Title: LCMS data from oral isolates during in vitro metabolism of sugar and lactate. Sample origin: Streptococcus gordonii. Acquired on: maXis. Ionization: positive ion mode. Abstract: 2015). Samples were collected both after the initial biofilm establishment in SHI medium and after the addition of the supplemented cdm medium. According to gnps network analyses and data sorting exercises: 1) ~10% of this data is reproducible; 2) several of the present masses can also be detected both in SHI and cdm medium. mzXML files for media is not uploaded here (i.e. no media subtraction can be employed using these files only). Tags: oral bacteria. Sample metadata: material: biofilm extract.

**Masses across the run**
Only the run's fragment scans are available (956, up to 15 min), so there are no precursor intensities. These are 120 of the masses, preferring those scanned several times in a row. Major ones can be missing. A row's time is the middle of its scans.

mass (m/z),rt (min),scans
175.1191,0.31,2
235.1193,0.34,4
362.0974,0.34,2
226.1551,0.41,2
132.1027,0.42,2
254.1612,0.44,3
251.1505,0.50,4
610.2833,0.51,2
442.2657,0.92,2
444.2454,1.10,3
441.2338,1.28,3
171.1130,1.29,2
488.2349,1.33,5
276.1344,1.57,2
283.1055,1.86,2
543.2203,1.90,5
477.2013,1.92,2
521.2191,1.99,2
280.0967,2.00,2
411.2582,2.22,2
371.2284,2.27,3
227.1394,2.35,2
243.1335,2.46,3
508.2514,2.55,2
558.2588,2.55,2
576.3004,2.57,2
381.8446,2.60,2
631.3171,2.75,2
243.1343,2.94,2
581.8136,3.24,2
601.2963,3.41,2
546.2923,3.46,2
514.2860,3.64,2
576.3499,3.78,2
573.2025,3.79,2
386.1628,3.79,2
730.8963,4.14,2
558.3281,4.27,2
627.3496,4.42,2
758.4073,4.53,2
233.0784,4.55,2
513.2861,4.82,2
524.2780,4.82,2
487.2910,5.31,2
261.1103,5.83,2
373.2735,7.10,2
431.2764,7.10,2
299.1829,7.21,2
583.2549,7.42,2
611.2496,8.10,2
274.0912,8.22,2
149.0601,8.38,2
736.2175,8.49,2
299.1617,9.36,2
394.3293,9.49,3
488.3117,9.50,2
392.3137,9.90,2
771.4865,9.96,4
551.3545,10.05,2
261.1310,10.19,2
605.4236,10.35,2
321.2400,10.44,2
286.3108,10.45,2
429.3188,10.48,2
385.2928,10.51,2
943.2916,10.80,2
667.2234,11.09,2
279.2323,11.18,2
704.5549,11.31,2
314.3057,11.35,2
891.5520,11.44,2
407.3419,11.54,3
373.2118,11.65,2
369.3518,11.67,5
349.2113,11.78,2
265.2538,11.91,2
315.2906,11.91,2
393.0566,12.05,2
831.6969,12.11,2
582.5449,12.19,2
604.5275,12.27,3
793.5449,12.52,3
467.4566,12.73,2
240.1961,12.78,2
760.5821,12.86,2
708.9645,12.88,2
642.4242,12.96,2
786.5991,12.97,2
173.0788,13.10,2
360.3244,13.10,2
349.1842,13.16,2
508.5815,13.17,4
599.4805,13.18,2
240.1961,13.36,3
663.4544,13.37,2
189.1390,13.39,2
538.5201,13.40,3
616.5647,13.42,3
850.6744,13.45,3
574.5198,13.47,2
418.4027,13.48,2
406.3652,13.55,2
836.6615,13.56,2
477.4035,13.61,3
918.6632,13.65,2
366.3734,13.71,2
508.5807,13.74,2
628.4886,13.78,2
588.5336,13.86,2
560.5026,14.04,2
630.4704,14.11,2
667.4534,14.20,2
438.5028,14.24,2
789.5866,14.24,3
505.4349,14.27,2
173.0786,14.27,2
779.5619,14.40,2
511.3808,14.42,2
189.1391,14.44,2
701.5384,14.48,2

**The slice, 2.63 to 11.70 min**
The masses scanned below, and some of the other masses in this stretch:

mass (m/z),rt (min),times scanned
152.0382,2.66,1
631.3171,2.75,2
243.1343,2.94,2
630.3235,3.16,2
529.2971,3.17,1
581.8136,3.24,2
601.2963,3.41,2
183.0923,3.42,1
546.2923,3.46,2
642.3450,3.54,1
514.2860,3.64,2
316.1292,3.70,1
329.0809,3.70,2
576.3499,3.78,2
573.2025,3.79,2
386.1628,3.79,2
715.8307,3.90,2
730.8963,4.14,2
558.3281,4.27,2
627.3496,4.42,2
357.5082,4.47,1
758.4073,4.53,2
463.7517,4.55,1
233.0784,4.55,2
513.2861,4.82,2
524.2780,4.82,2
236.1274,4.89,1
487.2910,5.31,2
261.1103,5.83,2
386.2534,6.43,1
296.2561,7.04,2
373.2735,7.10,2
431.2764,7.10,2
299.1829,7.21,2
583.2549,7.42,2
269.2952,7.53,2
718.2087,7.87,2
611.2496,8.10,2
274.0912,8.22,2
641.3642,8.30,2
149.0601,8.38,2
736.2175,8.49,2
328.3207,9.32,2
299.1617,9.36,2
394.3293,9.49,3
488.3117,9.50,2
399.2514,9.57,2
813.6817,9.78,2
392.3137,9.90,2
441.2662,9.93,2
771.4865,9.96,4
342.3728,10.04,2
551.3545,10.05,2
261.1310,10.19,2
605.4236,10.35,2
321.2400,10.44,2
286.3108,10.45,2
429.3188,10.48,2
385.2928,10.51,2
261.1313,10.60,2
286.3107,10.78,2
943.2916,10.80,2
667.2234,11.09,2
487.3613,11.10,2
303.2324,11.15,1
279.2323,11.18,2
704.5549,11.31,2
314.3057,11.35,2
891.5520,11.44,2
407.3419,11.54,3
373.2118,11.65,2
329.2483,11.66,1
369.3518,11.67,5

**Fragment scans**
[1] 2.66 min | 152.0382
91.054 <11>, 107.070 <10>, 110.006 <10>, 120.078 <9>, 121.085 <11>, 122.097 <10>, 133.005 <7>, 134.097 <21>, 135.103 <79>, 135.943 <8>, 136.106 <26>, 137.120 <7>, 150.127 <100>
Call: Formula: undetermined. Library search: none.

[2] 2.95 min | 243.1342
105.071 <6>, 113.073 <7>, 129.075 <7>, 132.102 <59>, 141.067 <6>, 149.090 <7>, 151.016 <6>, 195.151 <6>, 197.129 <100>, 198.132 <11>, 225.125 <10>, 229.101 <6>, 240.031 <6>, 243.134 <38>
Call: Ion C11H19N2O4+, likely [M+H]+ of C11H18N2O4; structure open. Estimated probability 0.96. Likely class: Carboxylic acids and derivatives.
Fragment ions:
  105.071 = C8H9+
  132.102 = C6H14NO2+
  141.067 = C6H9N2O2+
  149.090 = C5H13N2O3+ (C6H6O lost)
  197.129 = C10H17N2O2+ (CH2O2 lost)
  225.125 = C11H17N2O3+ (H2O lost)
  243.134 = C11H19N2O4+ (precursor)
Ranked candidates for C11H18N2O4 [M+H]+:
  Pyroglutamylleucine, CC(C)CC(NC(=O)C1CCC(=O)N1)C(=O)O, p=38%
  PyroglutamylIsoleucine, CCC(C)C(NC(=O)C1CCC(=O)N1)C(=O)O, p=6%
  2-[(5-oxopyrrolidine-2-carbonyl)amino]hexanoic acid, CCCCC(NC(=O)C1CCC(=O)N1)C(=O)O, p=3%
  other, p=53%

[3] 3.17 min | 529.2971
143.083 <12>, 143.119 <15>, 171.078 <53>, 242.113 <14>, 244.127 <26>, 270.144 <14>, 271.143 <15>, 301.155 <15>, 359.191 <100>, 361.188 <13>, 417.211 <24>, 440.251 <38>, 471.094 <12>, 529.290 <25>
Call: Ranked ion formulas (unconfirmed): C26H45N2O7S+, score 0.08. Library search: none.

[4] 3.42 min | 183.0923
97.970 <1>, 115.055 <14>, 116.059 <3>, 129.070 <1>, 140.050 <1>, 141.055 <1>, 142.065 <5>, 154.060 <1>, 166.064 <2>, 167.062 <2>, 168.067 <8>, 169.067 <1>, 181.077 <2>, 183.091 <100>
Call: Composition C12H11N2+; not identified further. Estimated probability 1.00. Likely class: Harmala alkaloids.
Fragment ions:
  115.055 = C9H7+ (C3H4N2 lost)
  129.070 = C10H9+ (C2H2N2 lost)
  140.050 = C10H6N+ (C2H5N lost)
  142.065 = C10H8N+ (C2H3N lost)
  166.064 = C12H8N+ (NH3 lost)
  183.091 = C12H11N2+ (precursor)

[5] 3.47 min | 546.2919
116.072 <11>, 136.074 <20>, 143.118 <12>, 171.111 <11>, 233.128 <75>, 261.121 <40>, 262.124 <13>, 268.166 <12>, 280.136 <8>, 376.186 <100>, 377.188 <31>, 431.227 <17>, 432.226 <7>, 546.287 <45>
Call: Ion C27H40N5O7+, likely [M+H]+ of C27H39N5O7; structure open. Estimated probability 0.96. Likely class: Polypeptides.
Fragment ions:
  116.072 = C5H10NO2+
  136.074 = C8H10NO+
  143.118 = C7H15N2O+
  233.128 = C13H17N2O2+
  431.227 = C22H31N4O5+
  546.287 = C27H40N5O7+ (precursor)
Ranked candidates for C27H39N5O7 [M+H]+:
  CC(N)C(=O)NC(C(=O)N1CCCC1C(=O)NC(Cc1ccc(O)cc1)C(=O)N1CCCC1C(=O)O)C(C)C, p=9%
  CCC(C)C(NC(=O)CN)C(=O)N1CCCC1C(=O)NC(Cc1ccc(O)cc1)C(=O)N1CCCC1C(=O)O (in silico), p=3%
  other, p=88%

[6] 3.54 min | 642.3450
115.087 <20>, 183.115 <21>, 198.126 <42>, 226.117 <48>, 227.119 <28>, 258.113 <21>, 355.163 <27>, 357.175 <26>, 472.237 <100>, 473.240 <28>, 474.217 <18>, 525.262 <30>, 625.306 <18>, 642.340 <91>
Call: By mass alone: 115.087 C5H11N2O+. Formula: undetermined. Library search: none.

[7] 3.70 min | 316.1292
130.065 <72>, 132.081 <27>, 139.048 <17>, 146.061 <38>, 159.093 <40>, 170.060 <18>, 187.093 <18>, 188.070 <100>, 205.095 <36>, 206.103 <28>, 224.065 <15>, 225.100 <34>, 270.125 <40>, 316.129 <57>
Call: Best ion formula, uncertain: C16H18N3O4+. Estimated probability 0.67. Likely class: Carboxylic acids and derivatives.
Fragment ions:
  130.065 = C9H8N+
  132.081 = C9H10N+
  139.048 = C6H7N2O2+
  146.061 = C9H8NO+
  159.093 = C10H11N2+
  170.060 = C11H8NO+
  188.070 = C11H10NO2+
  205.095 = C11H13N2O2+
  224.065 = C9H10N3O4+ (C7H8 lost)
  225.100 = C14H13N2O+ (C2H5NO3 lost)
  270.125 = C15H16N3O2+ (CH2O2 lost)
  316.129 = C16H18N3O4+ (precursor)
Ranked candidates:
  PyroGlu-Trp, O=C1CCC(C(=O)NC(Cc2c[nH]c3ccccc23)C(=O)O)N1 as [M+H]+, p=14%
  Golotimod, NC(CCC(=O)NC(Cc1c[nH]c2ccccc12)C(=O)O)C(=O)O as [M+H-H2O]+, p=9%
  other, p=77%

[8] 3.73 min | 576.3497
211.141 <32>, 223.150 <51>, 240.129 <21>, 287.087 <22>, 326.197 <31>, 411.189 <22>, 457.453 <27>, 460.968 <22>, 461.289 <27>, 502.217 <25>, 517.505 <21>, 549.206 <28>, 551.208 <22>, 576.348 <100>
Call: Ion C28H46N7O6+, likely [M+H]+ of C28H45N7O6; structure open. Estimated probability 0.86. Likely class: Polypeptides. A better scan would help confirm this.
Fragment ions:
  240.129 = C6H18N5O5+
  576.348 = C28H46N7O6+ (precursor)

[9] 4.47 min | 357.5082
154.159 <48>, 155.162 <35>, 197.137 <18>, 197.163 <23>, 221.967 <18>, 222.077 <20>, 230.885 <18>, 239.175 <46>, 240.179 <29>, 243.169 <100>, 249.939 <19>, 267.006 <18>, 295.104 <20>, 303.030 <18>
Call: By mass alone: 154.159 C10H20N+. Formula: undetermined. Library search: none.

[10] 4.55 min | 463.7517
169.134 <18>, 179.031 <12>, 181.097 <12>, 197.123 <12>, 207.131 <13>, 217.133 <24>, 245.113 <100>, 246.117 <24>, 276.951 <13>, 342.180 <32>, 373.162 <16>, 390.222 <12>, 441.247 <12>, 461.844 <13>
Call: Formula: undetermined. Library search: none.

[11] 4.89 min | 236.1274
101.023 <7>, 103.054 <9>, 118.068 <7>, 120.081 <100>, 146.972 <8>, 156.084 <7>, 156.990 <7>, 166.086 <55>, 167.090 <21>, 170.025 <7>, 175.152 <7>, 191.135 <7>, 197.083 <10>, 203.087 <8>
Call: [M+H]+ of C13H17NO3; a weak lead is Phe-C4:0, CCCC(=O)NC(Cc1ccccc1)C(=O)O or something close to it. Estimated probability 0.60. Likely class: Carboxylic acids and derivatives.
Fragment ions:
  101.023 = C4H5O3+
  103.054 = C8H7+
  120.081 = C8H10N+
  166.086 = C9H12NO2+ (C4H6O lost)
Ranked candidates for C13H17NO3 [M+H]+:
  Phe-C4:0, CCCC(=O)NC(Cc1ccccc1)C(=O)O, p=43%
  2-(2-methylpropanoylamino)-3-phenylpropanoic acid, CC(C)C(=O)NC(Cc1ccccc1)C(=O)O, p=9%
  other, p=48%

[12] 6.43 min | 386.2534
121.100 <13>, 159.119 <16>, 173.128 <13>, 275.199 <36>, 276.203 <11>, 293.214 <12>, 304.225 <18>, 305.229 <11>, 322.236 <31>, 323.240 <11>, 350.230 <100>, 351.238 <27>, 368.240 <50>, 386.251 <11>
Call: Ion C20H36NO6+, likely [M+H]+ of C20H35NO6; structure open. Estimated probability 0.93.
Fragment ions:
  121.100 = C9H13+
  275.199 = C18H27O2+
  293.214 = C18H29O3+ (C2H7NO3 lost)
  304.225 = C19H30NO2+
  305.229 = C16H33O5+ (C4H3NO lost)
  322.236 = C19H32NO3+ (CH2O2 + H2O lost)
  350.230 = C20H32NO4+ (2 H2O lost)
  368.240 = C20H34NO5+ (H2O lost)
  386.251 = C20H36NO6+ (precursor)

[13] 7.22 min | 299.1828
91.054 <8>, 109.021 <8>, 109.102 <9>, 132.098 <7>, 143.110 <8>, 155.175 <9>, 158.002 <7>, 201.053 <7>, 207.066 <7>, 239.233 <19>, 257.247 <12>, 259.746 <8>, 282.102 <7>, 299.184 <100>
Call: By mass alone: 109.102 C8H13+. Formula: undetermined. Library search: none.

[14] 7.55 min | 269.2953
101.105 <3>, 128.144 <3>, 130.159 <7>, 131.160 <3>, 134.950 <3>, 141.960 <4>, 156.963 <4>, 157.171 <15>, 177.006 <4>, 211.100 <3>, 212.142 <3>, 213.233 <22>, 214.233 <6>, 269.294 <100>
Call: Neutral losses: C4H8 to 213.233. By mass alone: 157.171 C9H21N2+, 130.159 C8H20N+, 128.144 C8H18N+. Formula: undetermined. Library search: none.

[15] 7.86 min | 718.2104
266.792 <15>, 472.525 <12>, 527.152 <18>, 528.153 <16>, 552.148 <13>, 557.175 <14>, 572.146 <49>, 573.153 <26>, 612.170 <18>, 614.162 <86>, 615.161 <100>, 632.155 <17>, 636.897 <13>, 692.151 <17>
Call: Neutral losses: C6H10O4 to 572.146. Formula: undetermined. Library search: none.

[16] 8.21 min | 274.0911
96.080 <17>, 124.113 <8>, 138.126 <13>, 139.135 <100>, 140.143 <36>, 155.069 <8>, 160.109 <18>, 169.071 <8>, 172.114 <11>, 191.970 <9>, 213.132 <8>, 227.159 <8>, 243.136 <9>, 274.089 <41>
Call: Formula: undetermined. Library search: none.

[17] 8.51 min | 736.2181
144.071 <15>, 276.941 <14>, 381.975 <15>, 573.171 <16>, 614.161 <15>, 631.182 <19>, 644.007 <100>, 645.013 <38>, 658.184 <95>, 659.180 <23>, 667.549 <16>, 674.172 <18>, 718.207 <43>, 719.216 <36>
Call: Neutral losses: H2O to 718.207. Formula: undetermined. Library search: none.

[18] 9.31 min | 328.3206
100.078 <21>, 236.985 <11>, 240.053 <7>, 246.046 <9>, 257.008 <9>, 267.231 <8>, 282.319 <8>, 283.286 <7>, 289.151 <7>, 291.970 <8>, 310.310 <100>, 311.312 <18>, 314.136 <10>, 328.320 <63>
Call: Best ion formula, uncertain: C20H42NO2+. Estimated probability 0.83.
Fragment ions:
  310.310 = C20H40NO+ (H2O lost)
  328.320 = C20H42NO2+ (precursor)

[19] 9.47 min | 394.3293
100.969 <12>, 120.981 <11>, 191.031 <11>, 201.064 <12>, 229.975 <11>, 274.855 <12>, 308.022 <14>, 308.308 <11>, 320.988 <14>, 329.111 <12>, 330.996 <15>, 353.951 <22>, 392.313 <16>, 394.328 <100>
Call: Best ion formula, uncertain: C22H45NNaO3+. This ion alone may not settle the call. Some main peaks are unassigned, so the spectrum may be mixed.

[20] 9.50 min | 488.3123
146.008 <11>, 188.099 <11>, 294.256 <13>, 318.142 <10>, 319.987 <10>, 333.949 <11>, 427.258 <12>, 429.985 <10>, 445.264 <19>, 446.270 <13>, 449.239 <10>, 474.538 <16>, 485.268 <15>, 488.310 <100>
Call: Composition C23H48NNaO6P+; not identified further. A better scan would help confirm this.

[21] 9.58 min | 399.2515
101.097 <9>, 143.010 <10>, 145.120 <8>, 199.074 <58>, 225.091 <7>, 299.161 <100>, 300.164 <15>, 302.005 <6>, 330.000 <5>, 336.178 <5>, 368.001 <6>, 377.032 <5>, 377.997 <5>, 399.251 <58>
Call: [M+H]+ of C18H39O7P, probably Tri(butoxyethyl)phosphate, CCCCOCCOP(=O)(OCCOCCCC)OCCOCCCC. Estimated probability 0.89. Likely class: Organic phosphoric acids and derivatives. A better scan would help confirm this.
Fragment ions:
  101.097 = C6H13O+ from *CCOCCCC
  143.010 = C2H8O5P+
  225.091 = C8H18O5P+
  299.161 = C12H28O6P+ from *OP(=O)(OCCOCCCC)OCCOCCCC
  399.251 = C18H40O7P+ (precursor)
Ranked candidates for C18H39O7P [M+H]+:
  Tri(butoxyethyl)phosphate, CCCCOCCOP(=O)(OCCOCCCC)OCCOCCCC, p=89%
  other, p=11%

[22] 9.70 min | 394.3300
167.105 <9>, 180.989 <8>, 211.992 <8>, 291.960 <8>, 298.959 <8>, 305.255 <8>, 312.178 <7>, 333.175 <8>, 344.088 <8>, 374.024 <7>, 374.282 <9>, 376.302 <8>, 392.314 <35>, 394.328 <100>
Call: Best ion formula, uncertain: C22H45NNaO3+. This ion alone may not settle the call.

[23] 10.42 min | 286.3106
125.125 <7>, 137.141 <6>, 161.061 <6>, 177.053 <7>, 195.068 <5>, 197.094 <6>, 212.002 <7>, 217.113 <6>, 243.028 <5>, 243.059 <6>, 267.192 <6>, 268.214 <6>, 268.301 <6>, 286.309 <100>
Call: Best ion formula, uncertain: C18H40NO+. A better scan would help confirm this.

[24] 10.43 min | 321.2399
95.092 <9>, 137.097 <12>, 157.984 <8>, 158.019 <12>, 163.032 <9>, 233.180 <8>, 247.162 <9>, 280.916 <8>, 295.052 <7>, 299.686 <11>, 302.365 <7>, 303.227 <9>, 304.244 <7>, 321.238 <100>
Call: Best ion formula, uncertain: C20H33O3+. A better scan would help confirm this.

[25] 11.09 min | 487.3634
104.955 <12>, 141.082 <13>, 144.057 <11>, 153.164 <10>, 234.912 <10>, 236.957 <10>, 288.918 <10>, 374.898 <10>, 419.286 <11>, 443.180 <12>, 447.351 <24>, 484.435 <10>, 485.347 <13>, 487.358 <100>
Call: By mass alone: 153.164 C11H21+. Formula: undetermined. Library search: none.

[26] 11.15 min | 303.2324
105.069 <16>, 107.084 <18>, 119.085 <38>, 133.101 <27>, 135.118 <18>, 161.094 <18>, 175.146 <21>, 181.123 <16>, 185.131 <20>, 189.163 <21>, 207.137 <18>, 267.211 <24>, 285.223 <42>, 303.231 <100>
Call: Composition C20H31O2+; not identified further. Estimated probability 0.99.
Fragment ions:
  105.069 = C8H9+
  107.084 = C8H11+
  119.085 = C9H11+
  133.101 = C10H13+
  135.118 = C10H15+
  175.146 = C13H19+
  181.123 = C11H17O2+
  185.131 = C14H17+
  189.163 = C14H21+
  207.137 = C13H19O2+ (C7H12 lost)
  267.211 = C20H27+ (2 H2O lost)
  285.223 = C20H29O+ (H2O lost)
  303.231 = C20H31O2+ (precursor)

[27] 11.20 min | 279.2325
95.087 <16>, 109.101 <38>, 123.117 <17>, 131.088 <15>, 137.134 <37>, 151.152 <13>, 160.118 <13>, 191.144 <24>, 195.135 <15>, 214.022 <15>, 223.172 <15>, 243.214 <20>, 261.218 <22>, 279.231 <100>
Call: Composition C18H31O2+; not identified further.

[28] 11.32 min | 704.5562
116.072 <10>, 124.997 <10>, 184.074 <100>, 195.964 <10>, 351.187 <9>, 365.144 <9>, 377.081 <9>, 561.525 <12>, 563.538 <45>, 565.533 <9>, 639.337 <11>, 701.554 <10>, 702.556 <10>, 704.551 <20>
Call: Best ion formula, uncertain: C39H79NO7P+. A better scan would help confirm this. Estimated probability 0.65.
Fragment ions:
  116.072 = C5H10NO2+
  561.525 = C37H69O3+
  563.538 = C37H71O3+
  704.551 = C39H79NO7P+ (precursor)

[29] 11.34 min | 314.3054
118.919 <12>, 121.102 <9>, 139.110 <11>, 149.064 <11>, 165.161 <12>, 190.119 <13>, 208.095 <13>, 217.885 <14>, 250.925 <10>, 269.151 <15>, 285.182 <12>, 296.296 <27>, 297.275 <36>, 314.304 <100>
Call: Composition C19H40NO2+; not identified further.

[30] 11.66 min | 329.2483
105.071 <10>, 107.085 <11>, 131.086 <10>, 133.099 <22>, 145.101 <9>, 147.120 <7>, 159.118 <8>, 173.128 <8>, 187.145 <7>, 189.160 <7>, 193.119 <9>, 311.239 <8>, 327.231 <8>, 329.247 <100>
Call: Composition C22H33O2+; not identified further. Estimated probability 1.00.
Fragment ions:
  105.071 = C8H9+
  107.085 = C8H11+
  131.086 = C10H11+
  133.099 = C10H13+
  145.101 = C11H13+
  311.239 = C22H31O+ (H2O lost)
  329.247 = C22H33O2+ (precursor)

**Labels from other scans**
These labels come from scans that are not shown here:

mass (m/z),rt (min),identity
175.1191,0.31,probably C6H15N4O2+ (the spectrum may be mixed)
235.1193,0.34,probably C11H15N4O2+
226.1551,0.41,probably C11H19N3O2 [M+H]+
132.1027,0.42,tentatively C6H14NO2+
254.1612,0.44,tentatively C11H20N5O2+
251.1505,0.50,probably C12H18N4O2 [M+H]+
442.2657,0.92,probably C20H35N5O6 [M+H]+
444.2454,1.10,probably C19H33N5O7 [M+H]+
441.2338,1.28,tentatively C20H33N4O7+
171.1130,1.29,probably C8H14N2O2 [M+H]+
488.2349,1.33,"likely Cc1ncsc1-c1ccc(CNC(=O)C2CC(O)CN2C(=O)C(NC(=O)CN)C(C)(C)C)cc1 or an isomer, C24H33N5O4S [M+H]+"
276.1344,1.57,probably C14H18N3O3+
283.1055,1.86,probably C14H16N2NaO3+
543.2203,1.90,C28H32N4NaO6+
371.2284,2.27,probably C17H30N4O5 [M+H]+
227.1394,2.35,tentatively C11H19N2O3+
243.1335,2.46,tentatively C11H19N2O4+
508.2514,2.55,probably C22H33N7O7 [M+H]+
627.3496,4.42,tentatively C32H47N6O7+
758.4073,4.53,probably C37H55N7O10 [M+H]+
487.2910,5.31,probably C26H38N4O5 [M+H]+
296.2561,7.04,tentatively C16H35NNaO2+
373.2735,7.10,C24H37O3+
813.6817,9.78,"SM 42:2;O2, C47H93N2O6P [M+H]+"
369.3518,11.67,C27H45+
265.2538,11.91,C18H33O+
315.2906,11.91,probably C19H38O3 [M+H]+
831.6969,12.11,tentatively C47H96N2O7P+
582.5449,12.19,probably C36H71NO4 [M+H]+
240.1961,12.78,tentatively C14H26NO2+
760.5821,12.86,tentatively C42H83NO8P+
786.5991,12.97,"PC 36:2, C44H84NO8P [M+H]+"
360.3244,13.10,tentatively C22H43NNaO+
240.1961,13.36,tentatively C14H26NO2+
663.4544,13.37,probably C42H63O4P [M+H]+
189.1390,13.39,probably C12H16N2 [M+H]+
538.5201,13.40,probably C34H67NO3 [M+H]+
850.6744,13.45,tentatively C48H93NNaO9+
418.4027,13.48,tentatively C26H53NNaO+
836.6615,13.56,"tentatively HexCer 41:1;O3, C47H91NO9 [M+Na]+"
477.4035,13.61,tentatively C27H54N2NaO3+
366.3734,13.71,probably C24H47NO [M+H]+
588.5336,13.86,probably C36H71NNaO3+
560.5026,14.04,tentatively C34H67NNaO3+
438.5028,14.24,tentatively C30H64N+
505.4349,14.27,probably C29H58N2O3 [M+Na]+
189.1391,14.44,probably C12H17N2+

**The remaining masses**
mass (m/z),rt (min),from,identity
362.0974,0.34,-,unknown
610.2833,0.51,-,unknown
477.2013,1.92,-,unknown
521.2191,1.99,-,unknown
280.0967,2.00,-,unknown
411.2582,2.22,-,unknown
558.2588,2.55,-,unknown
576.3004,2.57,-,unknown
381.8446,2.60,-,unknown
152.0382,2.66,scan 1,unknown
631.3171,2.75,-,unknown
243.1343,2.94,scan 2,probably C11H18N2O4 [M+H]+
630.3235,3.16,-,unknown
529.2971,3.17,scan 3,unknown
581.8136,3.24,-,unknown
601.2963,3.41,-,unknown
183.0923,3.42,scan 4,C12H11N2+
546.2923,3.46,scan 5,probably C27H39N5O7 [M+H]+
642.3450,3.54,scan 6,unknown
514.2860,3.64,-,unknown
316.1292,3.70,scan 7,tentatively C16H18N3O4+
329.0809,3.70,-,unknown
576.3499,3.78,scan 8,probably C28H45N7O6 [M+H]+
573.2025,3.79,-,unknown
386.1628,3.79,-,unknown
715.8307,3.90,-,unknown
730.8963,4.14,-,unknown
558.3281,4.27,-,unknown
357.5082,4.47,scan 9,unknown
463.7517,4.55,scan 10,unknown
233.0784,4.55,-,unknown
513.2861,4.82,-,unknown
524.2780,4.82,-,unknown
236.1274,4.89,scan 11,"tentatively Phe-C4:0 or an isomer, C13H17NO3 [M+H]+"
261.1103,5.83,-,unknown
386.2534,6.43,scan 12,probably C20H35NO6 [M+H]+
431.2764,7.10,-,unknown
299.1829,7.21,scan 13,unknown
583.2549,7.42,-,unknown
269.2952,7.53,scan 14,unknown
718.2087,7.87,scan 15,unknown
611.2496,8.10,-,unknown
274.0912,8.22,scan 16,unknown
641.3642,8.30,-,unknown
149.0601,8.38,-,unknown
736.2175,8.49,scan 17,unknown
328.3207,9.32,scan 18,tentatively C20H42NO2+
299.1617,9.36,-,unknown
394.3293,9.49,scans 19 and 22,tentatively C22H45NNaO3+ (the spectrum may be mixed)
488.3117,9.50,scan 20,probably C23H48NNaO6P+
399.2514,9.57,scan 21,"likely Tri(butoxyethyl)phosphate, C18H39O7P [M+H]+, usually a lab contaminant"
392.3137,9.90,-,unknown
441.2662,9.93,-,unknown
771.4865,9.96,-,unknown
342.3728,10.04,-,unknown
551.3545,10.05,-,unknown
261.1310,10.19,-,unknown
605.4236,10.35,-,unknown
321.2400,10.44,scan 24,tentatively C20H33O3+
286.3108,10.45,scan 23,tentatively C18H40NO+
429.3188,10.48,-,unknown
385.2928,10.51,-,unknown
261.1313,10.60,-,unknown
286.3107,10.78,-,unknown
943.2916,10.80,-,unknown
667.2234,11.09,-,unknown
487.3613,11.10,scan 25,unknown
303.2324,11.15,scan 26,C20H31O2+
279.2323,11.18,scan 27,probably C18H31O2+
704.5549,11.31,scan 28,tentatively C39H79NO7P+
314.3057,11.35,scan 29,probably C19H40NO2+
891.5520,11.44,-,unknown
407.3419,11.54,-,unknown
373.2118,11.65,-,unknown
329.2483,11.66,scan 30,C22H33O2+
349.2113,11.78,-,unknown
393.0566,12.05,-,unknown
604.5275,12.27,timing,probably [M+Na]+ of the molecule that gives 582.5449 (C36H71NO4)
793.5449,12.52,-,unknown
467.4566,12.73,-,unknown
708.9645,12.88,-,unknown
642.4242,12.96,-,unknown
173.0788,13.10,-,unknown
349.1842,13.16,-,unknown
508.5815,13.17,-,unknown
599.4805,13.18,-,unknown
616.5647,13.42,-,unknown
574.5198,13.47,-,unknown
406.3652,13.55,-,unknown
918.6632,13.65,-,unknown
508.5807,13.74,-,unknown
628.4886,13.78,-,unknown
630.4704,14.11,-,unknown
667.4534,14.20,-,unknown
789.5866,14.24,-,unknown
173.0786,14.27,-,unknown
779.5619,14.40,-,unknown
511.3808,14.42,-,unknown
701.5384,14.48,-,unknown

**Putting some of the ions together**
- At 12.19 min, 2 masses probably come from one molecule, C36H71NO4: 582.5449 [M+H]+ and 604.5275 [M+Na]+.